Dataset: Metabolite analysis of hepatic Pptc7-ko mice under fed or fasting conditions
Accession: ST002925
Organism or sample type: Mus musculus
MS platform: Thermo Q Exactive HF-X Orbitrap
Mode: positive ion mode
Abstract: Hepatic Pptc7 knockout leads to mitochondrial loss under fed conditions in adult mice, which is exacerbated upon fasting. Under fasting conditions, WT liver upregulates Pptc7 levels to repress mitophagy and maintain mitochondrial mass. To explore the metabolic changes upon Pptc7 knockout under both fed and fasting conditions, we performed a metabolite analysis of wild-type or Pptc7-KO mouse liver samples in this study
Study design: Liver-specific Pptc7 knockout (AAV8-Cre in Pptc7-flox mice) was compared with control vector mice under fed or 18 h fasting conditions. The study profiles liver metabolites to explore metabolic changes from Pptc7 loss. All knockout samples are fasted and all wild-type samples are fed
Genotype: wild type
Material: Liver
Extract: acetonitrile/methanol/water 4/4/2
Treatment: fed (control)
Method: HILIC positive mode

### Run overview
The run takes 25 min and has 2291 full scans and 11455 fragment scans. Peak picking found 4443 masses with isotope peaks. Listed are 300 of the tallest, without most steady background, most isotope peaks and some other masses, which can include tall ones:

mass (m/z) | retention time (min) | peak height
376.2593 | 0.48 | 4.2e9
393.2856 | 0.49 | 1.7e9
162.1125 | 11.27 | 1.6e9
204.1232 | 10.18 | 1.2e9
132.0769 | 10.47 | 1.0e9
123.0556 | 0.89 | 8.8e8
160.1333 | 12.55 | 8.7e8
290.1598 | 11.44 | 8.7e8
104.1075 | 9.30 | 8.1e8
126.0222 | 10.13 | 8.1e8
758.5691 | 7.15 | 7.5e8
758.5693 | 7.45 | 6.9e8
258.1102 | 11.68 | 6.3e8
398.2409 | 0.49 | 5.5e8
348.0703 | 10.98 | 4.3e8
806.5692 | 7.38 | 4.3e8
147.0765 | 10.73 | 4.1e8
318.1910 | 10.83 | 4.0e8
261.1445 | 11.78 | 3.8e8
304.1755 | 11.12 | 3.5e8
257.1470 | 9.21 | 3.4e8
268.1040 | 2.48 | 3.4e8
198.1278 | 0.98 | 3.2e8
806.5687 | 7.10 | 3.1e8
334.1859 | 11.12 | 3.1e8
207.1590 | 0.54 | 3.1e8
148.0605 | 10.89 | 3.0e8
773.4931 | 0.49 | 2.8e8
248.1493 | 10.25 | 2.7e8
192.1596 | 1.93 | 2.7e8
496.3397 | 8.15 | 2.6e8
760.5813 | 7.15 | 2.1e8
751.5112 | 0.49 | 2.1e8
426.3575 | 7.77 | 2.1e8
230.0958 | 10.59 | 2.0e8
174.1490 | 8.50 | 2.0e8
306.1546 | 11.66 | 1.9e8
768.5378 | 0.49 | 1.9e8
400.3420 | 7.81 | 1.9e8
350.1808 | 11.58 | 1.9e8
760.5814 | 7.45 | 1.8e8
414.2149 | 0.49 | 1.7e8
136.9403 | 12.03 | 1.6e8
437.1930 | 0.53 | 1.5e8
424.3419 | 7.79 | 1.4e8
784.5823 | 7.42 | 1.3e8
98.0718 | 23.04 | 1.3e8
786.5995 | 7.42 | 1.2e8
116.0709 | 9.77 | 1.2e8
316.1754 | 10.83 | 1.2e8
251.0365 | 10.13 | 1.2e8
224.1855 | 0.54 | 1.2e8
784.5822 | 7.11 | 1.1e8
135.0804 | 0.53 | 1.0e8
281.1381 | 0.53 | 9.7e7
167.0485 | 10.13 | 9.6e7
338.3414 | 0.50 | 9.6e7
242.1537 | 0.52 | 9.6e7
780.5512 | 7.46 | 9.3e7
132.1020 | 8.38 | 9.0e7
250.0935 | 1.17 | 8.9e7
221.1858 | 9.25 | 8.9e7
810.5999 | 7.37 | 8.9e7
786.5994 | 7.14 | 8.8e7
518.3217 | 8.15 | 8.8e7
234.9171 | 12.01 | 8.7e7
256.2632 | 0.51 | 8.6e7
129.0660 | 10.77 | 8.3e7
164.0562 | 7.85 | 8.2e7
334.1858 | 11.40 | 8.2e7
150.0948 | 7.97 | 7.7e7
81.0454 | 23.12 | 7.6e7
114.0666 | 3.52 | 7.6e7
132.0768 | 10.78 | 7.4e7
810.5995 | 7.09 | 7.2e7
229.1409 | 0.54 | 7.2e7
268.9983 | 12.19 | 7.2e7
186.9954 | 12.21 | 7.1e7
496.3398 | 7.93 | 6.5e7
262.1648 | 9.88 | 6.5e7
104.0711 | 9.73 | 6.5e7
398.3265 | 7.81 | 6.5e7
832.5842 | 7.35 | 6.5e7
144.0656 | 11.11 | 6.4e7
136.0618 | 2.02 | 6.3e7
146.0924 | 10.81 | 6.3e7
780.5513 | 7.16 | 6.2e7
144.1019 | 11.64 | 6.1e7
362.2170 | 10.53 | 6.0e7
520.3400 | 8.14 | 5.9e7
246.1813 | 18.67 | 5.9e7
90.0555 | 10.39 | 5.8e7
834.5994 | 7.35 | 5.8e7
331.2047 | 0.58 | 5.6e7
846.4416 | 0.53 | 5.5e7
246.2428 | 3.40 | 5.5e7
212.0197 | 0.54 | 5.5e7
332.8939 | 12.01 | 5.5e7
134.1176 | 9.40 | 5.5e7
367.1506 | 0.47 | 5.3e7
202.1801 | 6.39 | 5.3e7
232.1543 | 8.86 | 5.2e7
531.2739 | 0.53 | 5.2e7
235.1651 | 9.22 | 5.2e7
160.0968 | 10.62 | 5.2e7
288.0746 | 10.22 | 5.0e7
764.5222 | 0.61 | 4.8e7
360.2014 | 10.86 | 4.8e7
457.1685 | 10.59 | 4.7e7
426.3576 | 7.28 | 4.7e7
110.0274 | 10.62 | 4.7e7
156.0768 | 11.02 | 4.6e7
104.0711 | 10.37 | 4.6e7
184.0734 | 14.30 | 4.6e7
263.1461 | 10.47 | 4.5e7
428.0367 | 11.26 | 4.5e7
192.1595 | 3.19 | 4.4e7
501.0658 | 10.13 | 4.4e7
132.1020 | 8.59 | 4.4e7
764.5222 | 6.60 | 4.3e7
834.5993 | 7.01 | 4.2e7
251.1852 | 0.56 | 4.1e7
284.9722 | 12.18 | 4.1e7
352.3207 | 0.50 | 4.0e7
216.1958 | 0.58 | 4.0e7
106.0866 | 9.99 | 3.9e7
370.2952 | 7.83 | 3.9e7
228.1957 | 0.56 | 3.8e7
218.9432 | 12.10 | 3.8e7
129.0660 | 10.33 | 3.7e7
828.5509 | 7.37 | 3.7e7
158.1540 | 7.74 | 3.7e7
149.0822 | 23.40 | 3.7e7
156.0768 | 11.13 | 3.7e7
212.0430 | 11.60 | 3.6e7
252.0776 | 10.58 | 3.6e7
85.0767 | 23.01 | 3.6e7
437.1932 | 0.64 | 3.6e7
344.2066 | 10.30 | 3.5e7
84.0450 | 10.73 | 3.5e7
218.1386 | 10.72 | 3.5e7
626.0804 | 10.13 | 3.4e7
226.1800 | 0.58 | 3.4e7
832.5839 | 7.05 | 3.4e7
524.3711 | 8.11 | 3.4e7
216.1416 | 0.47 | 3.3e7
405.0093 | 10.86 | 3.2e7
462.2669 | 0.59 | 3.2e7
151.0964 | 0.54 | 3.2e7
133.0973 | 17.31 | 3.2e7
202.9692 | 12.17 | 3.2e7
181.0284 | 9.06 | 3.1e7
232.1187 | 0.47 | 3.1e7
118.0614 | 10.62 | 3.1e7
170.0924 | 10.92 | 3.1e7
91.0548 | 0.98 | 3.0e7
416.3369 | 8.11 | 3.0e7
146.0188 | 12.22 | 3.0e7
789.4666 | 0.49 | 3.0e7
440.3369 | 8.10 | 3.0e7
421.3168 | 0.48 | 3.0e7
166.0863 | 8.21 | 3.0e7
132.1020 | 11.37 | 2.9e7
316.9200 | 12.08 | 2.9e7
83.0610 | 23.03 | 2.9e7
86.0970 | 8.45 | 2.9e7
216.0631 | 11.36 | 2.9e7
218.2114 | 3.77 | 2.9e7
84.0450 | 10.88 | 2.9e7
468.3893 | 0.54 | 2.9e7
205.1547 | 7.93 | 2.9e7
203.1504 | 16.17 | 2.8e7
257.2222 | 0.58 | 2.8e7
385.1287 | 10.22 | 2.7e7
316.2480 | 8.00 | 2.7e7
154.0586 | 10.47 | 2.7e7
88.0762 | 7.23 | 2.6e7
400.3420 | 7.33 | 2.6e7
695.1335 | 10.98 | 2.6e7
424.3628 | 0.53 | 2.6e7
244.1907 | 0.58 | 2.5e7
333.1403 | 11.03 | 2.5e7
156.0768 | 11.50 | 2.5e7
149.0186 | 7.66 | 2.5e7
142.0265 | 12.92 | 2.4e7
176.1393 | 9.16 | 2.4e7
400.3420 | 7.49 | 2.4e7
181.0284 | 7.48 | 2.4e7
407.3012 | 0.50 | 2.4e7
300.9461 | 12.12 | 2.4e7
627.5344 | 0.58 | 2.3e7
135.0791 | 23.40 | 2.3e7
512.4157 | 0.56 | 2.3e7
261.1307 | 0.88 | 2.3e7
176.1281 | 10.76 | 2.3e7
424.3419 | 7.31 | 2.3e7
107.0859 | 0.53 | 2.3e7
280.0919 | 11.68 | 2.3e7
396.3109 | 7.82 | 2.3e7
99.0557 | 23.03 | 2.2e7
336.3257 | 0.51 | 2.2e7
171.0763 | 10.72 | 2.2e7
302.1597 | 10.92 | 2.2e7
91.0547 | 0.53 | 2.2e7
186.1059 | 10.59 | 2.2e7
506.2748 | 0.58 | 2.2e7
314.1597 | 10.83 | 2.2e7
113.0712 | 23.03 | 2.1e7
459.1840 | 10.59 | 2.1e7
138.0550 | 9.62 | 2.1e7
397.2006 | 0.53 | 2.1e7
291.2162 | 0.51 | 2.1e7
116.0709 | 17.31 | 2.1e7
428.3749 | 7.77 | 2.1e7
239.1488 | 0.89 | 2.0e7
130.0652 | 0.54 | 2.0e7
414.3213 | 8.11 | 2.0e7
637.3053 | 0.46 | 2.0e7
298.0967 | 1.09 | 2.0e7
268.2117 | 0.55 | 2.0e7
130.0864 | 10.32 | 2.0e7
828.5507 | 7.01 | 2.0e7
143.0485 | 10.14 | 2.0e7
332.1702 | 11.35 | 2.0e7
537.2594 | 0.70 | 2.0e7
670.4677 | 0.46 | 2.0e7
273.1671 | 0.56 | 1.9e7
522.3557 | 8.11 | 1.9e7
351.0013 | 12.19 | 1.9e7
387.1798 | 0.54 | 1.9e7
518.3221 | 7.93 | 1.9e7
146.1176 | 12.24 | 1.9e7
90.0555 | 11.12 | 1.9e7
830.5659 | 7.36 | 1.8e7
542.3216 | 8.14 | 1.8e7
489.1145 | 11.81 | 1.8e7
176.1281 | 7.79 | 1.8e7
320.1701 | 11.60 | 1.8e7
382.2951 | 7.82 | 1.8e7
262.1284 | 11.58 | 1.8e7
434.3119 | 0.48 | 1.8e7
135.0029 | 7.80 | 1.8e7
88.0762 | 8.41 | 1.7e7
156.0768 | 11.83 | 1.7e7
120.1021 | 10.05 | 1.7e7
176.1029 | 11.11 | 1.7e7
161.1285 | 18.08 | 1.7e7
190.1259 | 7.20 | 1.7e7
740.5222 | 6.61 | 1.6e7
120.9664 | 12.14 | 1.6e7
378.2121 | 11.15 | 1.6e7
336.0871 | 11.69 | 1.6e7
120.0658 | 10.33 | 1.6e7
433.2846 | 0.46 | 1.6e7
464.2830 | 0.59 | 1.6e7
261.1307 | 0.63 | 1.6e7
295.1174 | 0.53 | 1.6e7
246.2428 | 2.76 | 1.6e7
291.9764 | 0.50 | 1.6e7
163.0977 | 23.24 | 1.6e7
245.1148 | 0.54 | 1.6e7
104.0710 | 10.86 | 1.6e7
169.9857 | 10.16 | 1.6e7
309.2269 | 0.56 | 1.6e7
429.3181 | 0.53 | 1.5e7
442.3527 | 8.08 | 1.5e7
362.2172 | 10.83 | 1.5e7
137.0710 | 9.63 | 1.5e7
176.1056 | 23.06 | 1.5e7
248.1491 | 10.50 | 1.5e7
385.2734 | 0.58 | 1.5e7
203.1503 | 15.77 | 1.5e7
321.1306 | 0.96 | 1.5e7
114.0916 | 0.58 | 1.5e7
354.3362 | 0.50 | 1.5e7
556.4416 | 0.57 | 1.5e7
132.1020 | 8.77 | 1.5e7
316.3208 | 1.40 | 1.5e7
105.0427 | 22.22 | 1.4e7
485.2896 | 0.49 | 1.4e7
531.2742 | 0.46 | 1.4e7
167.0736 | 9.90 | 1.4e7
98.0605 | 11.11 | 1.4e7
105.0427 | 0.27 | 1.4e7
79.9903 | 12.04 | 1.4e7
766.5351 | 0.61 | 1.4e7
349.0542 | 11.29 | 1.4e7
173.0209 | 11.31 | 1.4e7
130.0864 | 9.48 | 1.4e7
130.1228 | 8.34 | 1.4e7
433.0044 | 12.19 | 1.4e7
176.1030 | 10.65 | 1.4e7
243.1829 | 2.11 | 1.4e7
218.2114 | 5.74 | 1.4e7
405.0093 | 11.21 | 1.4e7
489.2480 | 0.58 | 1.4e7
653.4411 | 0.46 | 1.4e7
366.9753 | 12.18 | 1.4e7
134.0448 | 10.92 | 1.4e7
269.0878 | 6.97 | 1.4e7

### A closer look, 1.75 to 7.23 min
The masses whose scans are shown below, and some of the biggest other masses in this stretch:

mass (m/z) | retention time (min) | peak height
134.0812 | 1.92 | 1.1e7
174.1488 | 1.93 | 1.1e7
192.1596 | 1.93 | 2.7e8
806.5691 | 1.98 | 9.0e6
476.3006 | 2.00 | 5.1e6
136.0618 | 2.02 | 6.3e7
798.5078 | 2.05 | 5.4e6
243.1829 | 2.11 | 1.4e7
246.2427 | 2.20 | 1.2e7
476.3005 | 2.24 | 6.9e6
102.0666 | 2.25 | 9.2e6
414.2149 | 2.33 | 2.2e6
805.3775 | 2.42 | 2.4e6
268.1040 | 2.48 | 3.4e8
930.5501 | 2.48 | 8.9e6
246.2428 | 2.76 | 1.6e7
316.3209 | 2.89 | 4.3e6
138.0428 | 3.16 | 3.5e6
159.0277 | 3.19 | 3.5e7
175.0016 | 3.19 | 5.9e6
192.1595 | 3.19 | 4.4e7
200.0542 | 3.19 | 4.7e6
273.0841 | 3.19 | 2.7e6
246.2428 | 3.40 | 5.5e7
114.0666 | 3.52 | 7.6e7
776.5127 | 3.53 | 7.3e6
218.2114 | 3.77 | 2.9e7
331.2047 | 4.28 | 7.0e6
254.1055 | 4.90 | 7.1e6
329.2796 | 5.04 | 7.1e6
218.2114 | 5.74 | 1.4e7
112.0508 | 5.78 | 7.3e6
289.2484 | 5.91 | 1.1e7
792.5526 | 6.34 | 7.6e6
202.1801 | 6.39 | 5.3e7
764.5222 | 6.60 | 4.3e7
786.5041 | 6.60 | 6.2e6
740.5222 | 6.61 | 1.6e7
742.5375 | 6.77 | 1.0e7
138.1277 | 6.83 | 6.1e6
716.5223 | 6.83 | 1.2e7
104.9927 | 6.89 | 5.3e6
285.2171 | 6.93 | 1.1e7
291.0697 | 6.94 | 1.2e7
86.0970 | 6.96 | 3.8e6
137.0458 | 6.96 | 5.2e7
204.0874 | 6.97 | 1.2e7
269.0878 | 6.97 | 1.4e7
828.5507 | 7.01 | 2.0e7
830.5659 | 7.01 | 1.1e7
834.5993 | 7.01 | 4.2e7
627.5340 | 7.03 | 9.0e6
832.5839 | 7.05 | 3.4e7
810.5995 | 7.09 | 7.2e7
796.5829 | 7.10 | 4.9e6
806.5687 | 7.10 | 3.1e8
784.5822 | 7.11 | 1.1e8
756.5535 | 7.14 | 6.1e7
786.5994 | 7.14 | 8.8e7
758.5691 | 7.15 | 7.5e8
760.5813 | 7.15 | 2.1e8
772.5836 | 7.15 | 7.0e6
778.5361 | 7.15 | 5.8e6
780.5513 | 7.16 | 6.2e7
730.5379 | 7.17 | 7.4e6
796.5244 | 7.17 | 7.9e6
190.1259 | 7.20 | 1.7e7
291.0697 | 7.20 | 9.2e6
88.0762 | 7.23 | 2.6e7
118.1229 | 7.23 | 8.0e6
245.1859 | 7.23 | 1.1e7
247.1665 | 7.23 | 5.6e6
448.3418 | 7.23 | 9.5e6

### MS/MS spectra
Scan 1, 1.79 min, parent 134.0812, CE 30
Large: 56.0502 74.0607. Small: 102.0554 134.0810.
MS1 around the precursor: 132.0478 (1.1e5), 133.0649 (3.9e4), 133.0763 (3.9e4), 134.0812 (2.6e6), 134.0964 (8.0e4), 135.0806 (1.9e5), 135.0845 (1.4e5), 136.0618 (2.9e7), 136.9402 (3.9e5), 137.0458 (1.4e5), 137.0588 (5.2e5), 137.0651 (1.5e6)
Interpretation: Likely formula C5H11NO3 ([M+H]+, ion C5H12NO3+). (p = 0.97). Likely class: Carboxylic acids and derivatives.
Possible structures for C5H11NO3 [M+H]+ (probability): methyl (2S,3S)-2-amino-3-hydroxybutanoate, COC(=O)C(N)C(C)O 0.14 | methyl (2S)-2-amino-4-hydroxybutanoate, COC(=O)C(N)CCO (in silico) 0.03 | something else 0.83
Peak formulas, by exact mass: 56.0502 C3H6N+ | 74.0607 C3H8NO+ | 102.0554 C4H8NO2+ | 134.0810 precursor

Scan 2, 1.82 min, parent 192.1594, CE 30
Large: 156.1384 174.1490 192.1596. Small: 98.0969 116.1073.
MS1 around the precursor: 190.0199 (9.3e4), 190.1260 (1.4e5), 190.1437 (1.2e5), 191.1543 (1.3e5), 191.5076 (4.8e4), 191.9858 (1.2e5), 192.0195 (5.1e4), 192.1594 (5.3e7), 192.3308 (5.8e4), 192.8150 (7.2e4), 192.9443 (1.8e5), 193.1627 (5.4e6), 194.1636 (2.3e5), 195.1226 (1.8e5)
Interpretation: Neutral formula C9H21NO3 ([M+H]+); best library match Triisopropanolamine, SMILES CC(O)CN(CC(C)O)CC(C)O.
Peak formulas, by exact mass: 98.0969 C6H12N+ | 116.1073 C6H14NO+ | 156.1384 C9H18NO+ | 174.1490 C9H20NO2+ | 192.1596 precursor

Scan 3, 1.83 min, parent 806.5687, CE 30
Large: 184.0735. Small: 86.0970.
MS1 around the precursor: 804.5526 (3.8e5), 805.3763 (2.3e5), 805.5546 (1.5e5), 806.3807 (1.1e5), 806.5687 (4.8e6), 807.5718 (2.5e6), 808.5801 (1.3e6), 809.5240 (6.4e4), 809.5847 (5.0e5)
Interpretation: Lipid PC 38:6 (C46H80NO8P, [M+H]+); chains and positions are not fixed. (p = 0.97).
Peak formulas, by exact mass: 86.0970 C5H12N+ | 184.0735 C5H15NO4P+

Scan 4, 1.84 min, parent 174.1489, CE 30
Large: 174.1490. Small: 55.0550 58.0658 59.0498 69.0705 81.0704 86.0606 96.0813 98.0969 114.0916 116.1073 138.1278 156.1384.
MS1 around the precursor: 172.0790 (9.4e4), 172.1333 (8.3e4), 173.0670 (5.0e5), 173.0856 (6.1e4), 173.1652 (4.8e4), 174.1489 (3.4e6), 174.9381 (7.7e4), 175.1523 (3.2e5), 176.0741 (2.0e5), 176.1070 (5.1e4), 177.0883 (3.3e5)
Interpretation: Comes out with scan 2, and together they fit one molecule, C9H21NO3, as [M+H]+ there and [M+H-H2O]+ here. That would make the ion C9H20NO2+.
Peak formulas, by exact mass: 69.0705 C5H9+ | 81.0704 C6H9+ | 96.0813 C6H10N+ | 98.0969 C6H12N+ | 114.0916 C6H12NO+ | 116.1073 C6H14NO+ | 138.1278 C9H16N+ | 156.1384 C9H18NO+ | 174.1490 precursor

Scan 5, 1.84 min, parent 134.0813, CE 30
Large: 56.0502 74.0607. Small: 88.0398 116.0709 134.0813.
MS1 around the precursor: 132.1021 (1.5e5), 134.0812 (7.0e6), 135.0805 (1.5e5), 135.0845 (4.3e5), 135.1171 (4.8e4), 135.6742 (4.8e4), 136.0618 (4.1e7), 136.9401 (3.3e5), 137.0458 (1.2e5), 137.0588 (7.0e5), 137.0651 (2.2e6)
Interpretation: Likely formula C5H11NO3 ([M+H]+, ion C5H12NO3+). (p = 0.98). Likely class: Carboxylic acids and derivatives.
Possible structures for C5H11NO3 [M+H]+ (probability): methyl (2S,3S)-2-amino-3-hydroxybutanoate, COC(=O)C(N)C(C)O 0.14 | methyl (2S)-2-amino-4-hydroxybutanoate, COC(=O)C(N)CCO (in silico) 0.03 | something else 0.83
Peak formulas, by exact mass: 56.0502 C3H6N+ | 74.0607 C3H8NO+ | 88.0398 C3H6NO2+ | 116.0709 C5H10NO2+ | 134.0813 precursor

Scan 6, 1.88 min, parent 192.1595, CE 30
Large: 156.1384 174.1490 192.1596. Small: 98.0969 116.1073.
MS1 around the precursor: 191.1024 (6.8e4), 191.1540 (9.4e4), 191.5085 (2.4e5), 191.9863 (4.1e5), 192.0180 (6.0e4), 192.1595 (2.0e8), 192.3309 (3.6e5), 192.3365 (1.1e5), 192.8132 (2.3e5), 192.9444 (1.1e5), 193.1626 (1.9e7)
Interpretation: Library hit: Triisopropanolamine; C9H21NO3; [M+H]+; CC(O)CN(CC(C)O)CC(C)O.
Peak formulas, by exact mass: 98.0969 C6H12N+ | 116.1073 C6H14NO+ | 156.1384 C9H18NO+ | 174.1490 C9H20NO2+ | 192.1596 precursor

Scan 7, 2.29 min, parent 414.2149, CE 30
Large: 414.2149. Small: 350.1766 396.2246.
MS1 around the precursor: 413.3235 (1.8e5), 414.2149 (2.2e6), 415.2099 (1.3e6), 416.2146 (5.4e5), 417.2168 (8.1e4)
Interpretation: [M+K]+ of C21H33N3O3, probably CC(C)(C)C(=O)Nc1cc(NC(=O)C(C)(C)C)cc(NC(=O)C(C)(C)C)c1. This ion alone may not settle the call. (p = 0.71).
Peak formulas, by exact mass: 350.1766 C20H27KN2O+• | 414.2149 precursor

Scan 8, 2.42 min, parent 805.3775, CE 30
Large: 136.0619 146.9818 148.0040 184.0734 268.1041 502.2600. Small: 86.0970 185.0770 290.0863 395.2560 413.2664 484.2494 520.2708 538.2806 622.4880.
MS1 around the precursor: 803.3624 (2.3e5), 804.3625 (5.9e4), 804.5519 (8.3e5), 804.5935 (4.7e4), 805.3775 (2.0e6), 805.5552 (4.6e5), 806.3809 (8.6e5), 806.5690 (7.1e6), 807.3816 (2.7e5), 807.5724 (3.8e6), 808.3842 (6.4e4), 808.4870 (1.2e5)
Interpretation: Fragments with one fitting formula: 136.0619 C5H6N5+, 86.0970 C5H12N+. No formula scored well. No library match.

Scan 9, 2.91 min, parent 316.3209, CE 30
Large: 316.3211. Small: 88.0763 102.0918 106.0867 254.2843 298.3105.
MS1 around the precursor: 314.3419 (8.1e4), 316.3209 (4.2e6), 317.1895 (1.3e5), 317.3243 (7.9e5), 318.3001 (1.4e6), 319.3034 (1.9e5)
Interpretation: [M+H]+ of C19H41NO2; a weak lead is 2-[2-hydroxyethyl(pentadecyl)amino]ethanol, CCCCCCCCCCCCCCCN(CCO)CCO or something close to it. (p = 0.54).
Peak formulas, by exact mass: 88.0763 C4H10NO+ | 102.0918 C5H12NO+ | 106.0867 C4H12NO2+ | 254.2843 C17H36N+ | 298.3105 C19H40NO+ | 316.3211 precursor

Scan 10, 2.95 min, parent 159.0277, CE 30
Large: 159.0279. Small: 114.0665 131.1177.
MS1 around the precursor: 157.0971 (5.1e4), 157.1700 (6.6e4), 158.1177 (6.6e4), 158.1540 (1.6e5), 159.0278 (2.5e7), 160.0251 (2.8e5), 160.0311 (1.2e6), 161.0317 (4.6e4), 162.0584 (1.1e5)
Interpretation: Ion formula C5H4N4NaO+; adduct and structure open. This ion alone may not settle the call.

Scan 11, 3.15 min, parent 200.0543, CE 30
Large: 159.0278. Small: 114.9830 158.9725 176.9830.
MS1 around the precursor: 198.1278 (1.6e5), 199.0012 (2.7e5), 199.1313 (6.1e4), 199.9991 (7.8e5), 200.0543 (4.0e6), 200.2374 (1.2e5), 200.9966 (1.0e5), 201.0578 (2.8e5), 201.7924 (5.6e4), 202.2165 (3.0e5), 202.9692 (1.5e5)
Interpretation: No formula scored well. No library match.

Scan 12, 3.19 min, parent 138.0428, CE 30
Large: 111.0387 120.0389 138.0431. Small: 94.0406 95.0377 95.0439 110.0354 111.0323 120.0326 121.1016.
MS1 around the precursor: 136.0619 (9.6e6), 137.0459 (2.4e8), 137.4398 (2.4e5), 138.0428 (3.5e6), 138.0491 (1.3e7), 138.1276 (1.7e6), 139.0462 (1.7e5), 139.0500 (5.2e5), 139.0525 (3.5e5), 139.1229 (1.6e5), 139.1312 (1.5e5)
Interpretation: Fragments with one fitting formula: 110.0354 C4H4N3O+, 94.0406 C4H4N3+. No formula scored well. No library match. The spectrum may be mixed.

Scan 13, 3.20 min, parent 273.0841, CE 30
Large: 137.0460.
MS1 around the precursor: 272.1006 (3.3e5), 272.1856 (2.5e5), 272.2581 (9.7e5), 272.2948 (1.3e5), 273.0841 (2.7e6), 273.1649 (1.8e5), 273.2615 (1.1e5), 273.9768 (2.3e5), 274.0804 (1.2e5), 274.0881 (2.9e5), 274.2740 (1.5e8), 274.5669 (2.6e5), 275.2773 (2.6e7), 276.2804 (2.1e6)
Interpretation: This mass peaks at the same time as that of scan 10, and together they fit one molecule, C5H4N4O, as [M+Na]+ there and [2M+H]+ here. Tentatively Hypoxanthine, Oc1ncnc2nc[nH]c12 (C5H4N4O, [2M+H]+). (p = 0.62). Likely class: Imidazopyrimidines. This ion alone may not settle the call.
Peak formulas, by exact mass: 137.0460 C5H5N4O+

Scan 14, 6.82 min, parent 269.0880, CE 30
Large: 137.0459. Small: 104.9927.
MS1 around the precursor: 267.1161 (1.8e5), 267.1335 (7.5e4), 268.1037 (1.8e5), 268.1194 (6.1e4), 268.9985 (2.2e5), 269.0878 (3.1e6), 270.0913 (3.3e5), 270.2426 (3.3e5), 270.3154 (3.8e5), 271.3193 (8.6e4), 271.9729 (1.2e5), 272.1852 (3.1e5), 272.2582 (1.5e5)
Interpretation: [M+H]+ of C10H12N4O5, probably Inosine, O=c1nc[nH]c2c1ncn2C1OC(CO)C(O)C1O. (p = 0.74). Likely class: Purine nucleosides.
Possible structures for C10H12N4O5 [M+H]+ (probability): Inosine, O=c1nc[nH]c2c1ncn2C1OC(CO)C(O)C1O 0.74 | Allopurinol riboside, OCC1OC(n2ncc3c(O)ncnc32)C(O)C1O 0.08 | something else 0.18
Peak formulas, by exact mass: 137.0459 C5H5N4O+ from *n1cnc2c(=O)nc[nH]c21

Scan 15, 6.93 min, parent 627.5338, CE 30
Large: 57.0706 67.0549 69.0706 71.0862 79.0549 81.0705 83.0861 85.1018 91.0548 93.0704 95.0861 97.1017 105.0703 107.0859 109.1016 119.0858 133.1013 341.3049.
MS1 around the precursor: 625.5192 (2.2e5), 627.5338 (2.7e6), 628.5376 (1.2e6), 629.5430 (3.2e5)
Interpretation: Ion formula probably C41H71O4+. (p = 0.51).
Peak formulas, by exact mass: 57.0706 C4H9+ | 67.0549 C5H7+ | 69.0706 C5H9+ | 71.0862 C5H11+ | 79.0549 C6H7+ | 81.0705 C6H9+ | 83.0861 C6H11+ | 85.1018 C6H13+ | 91.0548 C7H7+ | 93.0704 C7H9+ | 95.0861 C7H11+ | 97.1017 C7H13+ | 105.0703 C8H9+ | 107.0859 C8H11+ | 109.1016 C8H13+ | 119.0858 C9H11+ | 133.1013 C10H13+ | 341.3049 C21H41O3+

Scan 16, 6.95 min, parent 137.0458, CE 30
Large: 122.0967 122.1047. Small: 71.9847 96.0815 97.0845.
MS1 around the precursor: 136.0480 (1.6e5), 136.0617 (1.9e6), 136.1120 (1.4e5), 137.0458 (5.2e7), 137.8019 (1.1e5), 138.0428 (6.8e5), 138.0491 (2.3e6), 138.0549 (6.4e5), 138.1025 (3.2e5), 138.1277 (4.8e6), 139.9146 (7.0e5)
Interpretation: Ion formula probably C5H5N4O+. Much of the strong signal is not assigned to this ion.

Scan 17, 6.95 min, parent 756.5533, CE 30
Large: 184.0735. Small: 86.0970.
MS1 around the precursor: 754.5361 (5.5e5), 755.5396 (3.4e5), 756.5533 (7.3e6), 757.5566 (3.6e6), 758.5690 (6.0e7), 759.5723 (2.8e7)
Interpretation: Likely formula C42H78NO8P ([M+H]+, ion C42H79NO8P+). (p = 0.93). Likely class: Glycerophospholipids.
Peak formulas, by exact mass: 86.0970 C5H12N+ | 184.0735 C5H15NO4P+

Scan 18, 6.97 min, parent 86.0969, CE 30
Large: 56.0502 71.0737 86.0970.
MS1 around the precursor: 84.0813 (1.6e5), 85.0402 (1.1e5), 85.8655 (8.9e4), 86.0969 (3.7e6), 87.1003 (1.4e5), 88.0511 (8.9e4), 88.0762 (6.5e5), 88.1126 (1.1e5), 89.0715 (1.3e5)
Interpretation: Ion formula probably C5H12N+. (p = 0.84).
Possible structures (probability): n,n,n-trimethylethenaminium, C=C[N+](C)(C)C as [M]+ 0.17 | diethyl(methanidylidene)azanium, [CH-]=[N+](CC)CC as [M+H]+ 0.07 | N-ethenyl-N-methylethanamine, C=CN(C)CC as [M+H]+ 0.03 | something else 0.73
Peak formulas, by exact mass: 56.0502 C3H6N+ | 86.0970 precursor

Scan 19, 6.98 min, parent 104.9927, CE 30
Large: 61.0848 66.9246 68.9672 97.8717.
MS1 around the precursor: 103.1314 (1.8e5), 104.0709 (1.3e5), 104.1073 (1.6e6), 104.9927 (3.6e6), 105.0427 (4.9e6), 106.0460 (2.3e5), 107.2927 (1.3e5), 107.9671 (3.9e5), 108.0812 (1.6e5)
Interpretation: Reads as inorganic or metal-containing ion. (p = 0.65) The spectrum may be mixed.

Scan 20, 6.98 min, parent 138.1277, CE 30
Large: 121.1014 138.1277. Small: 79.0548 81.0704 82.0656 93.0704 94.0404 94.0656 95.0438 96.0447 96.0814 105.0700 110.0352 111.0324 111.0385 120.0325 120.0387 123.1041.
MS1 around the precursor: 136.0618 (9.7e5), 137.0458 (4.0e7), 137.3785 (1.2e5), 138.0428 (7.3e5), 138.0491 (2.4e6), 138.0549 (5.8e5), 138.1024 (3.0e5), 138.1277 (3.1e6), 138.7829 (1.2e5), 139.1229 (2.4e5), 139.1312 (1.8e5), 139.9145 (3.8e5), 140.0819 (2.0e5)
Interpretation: Ion formula probably C9H16N+. (p = 0.78) The spectrum may be mixed.
Peak formulas, by exact mass: 79.0548 C6H7+ | 81.0704 C6H9+ | 82.0656 C5H8N+ | 93.0704 C7H9+ | 94.0656 C6H8N+ | 96.0814 C6H10N+ | 121.1014 C9H13+ | 138.1277 precursor

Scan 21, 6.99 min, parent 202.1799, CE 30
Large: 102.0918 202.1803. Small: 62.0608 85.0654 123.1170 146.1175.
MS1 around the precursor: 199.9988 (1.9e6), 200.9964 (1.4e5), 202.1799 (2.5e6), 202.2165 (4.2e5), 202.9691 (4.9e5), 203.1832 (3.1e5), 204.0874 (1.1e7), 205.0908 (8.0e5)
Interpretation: [M+H]+ of C11H23NO2, probably 4-Hydroxy-1-(2-hydroxyethyl)-2,2,6,6-tetramethylpiperidine, CC1(C)CC(O)CC(C)(C)N1CCO. (p = 0.78). Likely class: Piperidines.
Possible structures for C11H23NO2 [M+H]+ (probability): 4-Hydroxy-1-(2-hydroxyethyl)-2,2,6,6-tetramethylpiperidine, CC1(C)CC(O)CC(C)(C)N1CCO 0.78 | 1-(2-hydroxyethyl)-2,2,5,6-tetramethylpiperidin-4-ol, CC1C(O)CC(C)(C)N(CCO)C1C 0.04 | 1-(2-hydroxyethyl)-2,2,5,5-tetramethylpiperidin-4-ol, CC1(C)CN(CCO)C(C)(C)CC1O 0.04 | something else 0.14
Peak formulas, by exact mass: 62.0608 C2H8NO+ | 85.0654 C5H9O+ | 102.0918 C5H12NO+ | 123.1170 C9H15+ | 146.1175 C7H16NO2+ | 202.1803 precursor

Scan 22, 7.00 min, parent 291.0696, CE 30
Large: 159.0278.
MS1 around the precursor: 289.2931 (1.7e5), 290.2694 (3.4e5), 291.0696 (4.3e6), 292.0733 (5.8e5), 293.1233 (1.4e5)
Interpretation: Comes out with scan 14, and the two masses fit one molecule, C10H12N4O5, as [M+H]+ there and [M+Na]+ here. Tentatively Inosine, O=c1nc[nH]c2c1ncn2C1OC(CO)C(O)C1O (C10H12N4O5, [M+Na]+). This ion alone may not settle the call. (p = 0.69).
Peak formulas, by exact mass: 159.0278 C5H4N4NaO+

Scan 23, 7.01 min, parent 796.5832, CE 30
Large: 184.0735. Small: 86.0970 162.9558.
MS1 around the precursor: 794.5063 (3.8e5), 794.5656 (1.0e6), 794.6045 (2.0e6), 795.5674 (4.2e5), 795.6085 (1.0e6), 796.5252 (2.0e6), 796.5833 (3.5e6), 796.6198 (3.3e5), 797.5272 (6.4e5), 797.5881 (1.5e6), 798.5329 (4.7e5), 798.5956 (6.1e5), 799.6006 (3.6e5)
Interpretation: Ion formula probably C45H83NO8P+. (p = 0.88). Likely class: Glycerophospholipids.
Peak formulas, by exact mass: 86.0970 C5H12N+ | 184.0735 C5H15NO4P+

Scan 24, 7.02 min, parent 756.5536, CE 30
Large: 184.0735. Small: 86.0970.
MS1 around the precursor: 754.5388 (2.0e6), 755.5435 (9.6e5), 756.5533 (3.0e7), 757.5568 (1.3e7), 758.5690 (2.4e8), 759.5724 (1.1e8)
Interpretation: Likely formula C42H78NO8P ([M+H]+, ion C42H79NO8P+). (p = 0.93). Likely class: Glycerophospholipids.
Peak formulas, by exact mass: 86.0970 C5H12N+ | 184.0735 C5H15NO4P+

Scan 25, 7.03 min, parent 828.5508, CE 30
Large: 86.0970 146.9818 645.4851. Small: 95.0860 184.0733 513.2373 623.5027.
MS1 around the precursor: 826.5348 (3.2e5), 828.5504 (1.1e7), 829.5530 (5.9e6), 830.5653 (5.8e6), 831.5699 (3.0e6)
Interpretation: Likely formula C46H80NO8P ([M+Na]+, ion C46H80NNaO8P+). (p = 0.88).
Peak formulas, by exact mass: 86.0970 C5H12N+ | 95.0860 C7H11+ | 146.9818 C2H5NaO4P+

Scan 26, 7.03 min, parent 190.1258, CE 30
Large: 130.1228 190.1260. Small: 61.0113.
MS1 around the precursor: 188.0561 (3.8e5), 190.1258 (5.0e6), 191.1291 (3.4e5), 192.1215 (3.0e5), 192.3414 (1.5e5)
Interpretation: Likely formula C9H19NOS ([M+H]+, ion C9H20NOS+). (p = 0.81).
Possible structures for C9H19NOS [M+H]+ (probability): N-(2-sulfanylethyl)heptanamide, CCCCCCC(=O)NCCS 0.05 | CC(=O)CCCCCNCCS (in silico) 0.05 | something else 0.90
Peak formulas, by exact mass: 61.0113 C2H5S+ | 130.1228 C7H16NO+ | 190.1260 precursor

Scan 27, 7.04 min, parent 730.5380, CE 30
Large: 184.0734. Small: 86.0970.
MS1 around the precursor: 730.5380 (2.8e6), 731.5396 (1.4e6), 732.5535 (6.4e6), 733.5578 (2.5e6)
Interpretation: Likely formula C40H76NO8P ([M+H]+, ion C40H77NO8P+). (p = 0.81).
Peak formulas, by exact mass: 86.0970 C5H12N+ | 184.0734 C5H15NO4P+

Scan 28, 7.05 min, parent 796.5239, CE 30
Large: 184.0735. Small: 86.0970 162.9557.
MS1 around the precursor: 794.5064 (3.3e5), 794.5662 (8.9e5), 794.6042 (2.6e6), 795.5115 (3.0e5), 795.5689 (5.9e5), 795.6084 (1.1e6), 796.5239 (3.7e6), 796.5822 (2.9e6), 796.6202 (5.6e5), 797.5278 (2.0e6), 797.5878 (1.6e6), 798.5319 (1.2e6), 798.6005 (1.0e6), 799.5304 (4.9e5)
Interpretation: A weak lead: PC 34:2, C42H80NO8P, [M+K]+. This ion alone may not settle the call. (p = 0.59).
Peak formulas, by exact mass: 86.0970 C5H12N+ | 162.9557 C2H5KO4P+

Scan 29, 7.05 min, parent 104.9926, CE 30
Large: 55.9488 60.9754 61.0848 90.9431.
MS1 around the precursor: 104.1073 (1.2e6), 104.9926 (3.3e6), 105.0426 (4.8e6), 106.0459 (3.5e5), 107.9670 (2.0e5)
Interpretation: Reads as inorganic or metal-containing ion. (p = 0.65) The spectrum may be mixed.

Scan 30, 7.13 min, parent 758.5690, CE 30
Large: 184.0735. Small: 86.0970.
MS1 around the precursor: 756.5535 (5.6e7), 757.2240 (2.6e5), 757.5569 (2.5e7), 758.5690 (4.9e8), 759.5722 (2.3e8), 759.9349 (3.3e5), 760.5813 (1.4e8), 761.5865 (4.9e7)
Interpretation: Appears at about the same time as scan 28, and together they fit one molecule, C42H80NO8P, as [M+K]+ there and [M+H]+ here. Lipid PC 34:2 (C42H80NO8P, [M+H]+); chains and positions are not fixed. (p = 0.99).
Peak formulas, by exact mass: 86.0970 C5H12N+ | 184.0735 C5H15NO4P+

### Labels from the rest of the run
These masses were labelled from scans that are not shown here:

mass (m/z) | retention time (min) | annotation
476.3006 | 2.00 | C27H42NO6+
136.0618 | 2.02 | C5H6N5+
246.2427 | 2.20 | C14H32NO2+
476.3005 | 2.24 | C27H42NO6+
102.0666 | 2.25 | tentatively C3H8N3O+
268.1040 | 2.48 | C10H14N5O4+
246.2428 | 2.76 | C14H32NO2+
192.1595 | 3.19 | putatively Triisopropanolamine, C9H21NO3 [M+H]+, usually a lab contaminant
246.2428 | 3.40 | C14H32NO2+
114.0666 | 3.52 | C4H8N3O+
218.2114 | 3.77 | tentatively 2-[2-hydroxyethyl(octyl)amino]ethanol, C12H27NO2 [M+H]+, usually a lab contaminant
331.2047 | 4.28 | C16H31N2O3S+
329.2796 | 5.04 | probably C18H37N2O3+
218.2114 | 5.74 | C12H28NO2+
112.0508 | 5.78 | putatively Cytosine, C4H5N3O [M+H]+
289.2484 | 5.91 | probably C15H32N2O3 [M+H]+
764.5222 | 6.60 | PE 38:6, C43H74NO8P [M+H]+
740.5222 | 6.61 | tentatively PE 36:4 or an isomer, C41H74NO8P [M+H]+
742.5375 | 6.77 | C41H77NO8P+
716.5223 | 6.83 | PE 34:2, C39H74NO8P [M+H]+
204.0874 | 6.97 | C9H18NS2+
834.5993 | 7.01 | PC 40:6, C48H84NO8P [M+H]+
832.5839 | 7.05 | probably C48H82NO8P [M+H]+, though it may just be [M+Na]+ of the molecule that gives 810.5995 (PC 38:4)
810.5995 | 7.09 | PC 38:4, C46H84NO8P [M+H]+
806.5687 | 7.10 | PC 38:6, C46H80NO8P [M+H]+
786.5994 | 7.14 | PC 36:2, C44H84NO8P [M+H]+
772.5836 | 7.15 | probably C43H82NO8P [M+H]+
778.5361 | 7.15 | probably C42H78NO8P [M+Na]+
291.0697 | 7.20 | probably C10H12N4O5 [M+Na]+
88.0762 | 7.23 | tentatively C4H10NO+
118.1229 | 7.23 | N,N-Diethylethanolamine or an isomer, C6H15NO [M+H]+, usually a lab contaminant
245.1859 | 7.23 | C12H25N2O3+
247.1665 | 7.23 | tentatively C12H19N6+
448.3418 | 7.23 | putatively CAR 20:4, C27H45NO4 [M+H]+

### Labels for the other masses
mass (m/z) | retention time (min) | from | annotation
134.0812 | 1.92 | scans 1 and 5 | probably C5H11NO3 [M+H]+
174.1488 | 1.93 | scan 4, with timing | probably [M+H-H2O]+ of the molecule that gives 192.1596 (putatively Triisopropanolamine), usually a lab contaminant
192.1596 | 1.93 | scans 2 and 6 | putatively Triisopropanolamine, C9H21NO3 [M+H]+, usually a lab contaminant
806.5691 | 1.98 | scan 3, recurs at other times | PC 38:6, C46H80NO8P [M+H]+ (perhaps background, or a peak's tail)
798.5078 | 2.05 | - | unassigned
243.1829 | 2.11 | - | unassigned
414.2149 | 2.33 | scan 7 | likely CC(C)(C)C(=O)Nc1cc(NC(=O)C(C)(C)C)cc(NC(=O)C(C)(C)C)c1, C21H33N3O3 [M+K]+, usually a lab contaminant
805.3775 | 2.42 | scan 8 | unassigned
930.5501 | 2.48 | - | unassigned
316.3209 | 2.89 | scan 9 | tentatively 2-[2-hydroxyethyl(pentadecyl)amino]ethanol or an isomer, C19H41NO2 [M+H]+, usually a lab contaminant
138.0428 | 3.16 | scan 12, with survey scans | probably an isotope peak of 137.0459
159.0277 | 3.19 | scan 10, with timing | probably [M+Na]+ of the molecule that gives 273.0841 (tentatively Hypoxanthine)
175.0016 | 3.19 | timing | probably [M+K]+ of the molecule that gives 273.0841 (tentatively Hypoxanthine)
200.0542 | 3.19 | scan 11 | unassigned
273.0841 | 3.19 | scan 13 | tentatively Hypoxanthine, C5H4N4O [2M+H]+
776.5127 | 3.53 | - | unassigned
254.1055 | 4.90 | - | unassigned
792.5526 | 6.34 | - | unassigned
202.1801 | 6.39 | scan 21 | likely 4-Hydroxy-1-(2-hydroxyethyl)-2,2,6,6-tetramethylpiperidine, C11H23NO2 [M+H]+, usually a lab contaminant
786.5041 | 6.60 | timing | probably [M+Na]+ of the molecule that gives 764.5222 (PE 38:6)
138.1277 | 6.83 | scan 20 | tentatively C9H16N+ (the spectrum may be mixed)
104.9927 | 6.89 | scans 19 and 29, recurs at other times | probably an inorganic or metal-containing ion (perhaps background, or a peak's tail)
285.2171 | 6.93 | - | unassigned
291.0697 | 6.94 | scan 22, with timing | probably [M+Na]+ of the molecule that gives 269.0878 (likely Inosine)
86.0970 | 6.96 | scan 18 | tentatively C5H12N+
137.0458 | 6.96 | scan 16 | tentatively C5H5N4O+ (the spectrum may be mixed)
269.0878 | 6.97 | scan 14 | likely Inosine, C10H12N4O5 [M+H]+
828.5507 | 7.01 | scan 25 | probably C46H80NO8P [M+Na]+
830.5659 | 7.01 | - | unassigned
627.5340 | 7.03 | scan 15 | tentatively C41H71O4+
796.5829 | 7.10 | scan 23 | tentatively C45H83NO8P+
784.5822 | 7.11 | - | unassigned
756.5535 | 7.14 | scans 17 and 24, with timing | probably [M+H]+ of the molecule that gives 778.5361 (C42H78NO8P)
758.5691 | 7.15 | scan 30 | PC 34:2, C42H80NO8P [M+H]+
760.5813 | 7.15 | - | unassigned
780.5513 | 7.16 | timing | probably [M+Na]+ of the molecule that gives 758.5691 (PC 34:2)
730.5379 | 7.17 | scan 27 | probably C40H76NO8P [M+H]+
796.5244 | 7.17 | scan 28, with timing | probably [M+K]+ of the molecule that gives 758.5691 (PC 34:2)
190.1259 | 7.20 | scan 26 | probably C9H19NOS [M+H]+

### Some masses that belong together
- At 1.93 min, 2 masses probably come from one molecule, putatively Triisopropanolamine (C9H21NO3), usually a lab contaminant: 192.1596 [M+H]+ and 174.1488 [M+H-H2O]+.
- At 3.19 min, 3 masses probably come from one molecule, tentatively Hypoxanthine (C5H4N4O): 273.0841 [2M+H]+, 159.0277 [M+Na]+ and 175.0016 [M+K]+.
- At 6.60 min, 2 masses probably come from one molecule, PE 38:6 (C43H74NO8P): 764.5222 [M+H]+ and 786.5041 [M+Na]+.
- At 6.97 min, 2 masses probably come from one molecule, likely Inosine (C10H12N4O5): 269.0878 [M+H]+ and 291.0697 [M+Na]+.
- At 7.15 min, 3 masses probably come from one molecule, PC 34:2 (C42H80NO8P): 758.5691 [M+H]+, 780.5513 [M+Na]+ and 796.5244 [M+K]+.
- At 7.15 min, 2 masses probably come from one molecule, C42H78NO8P: 778.5361 [M+Na]+ and 756.5535 [M+H]+.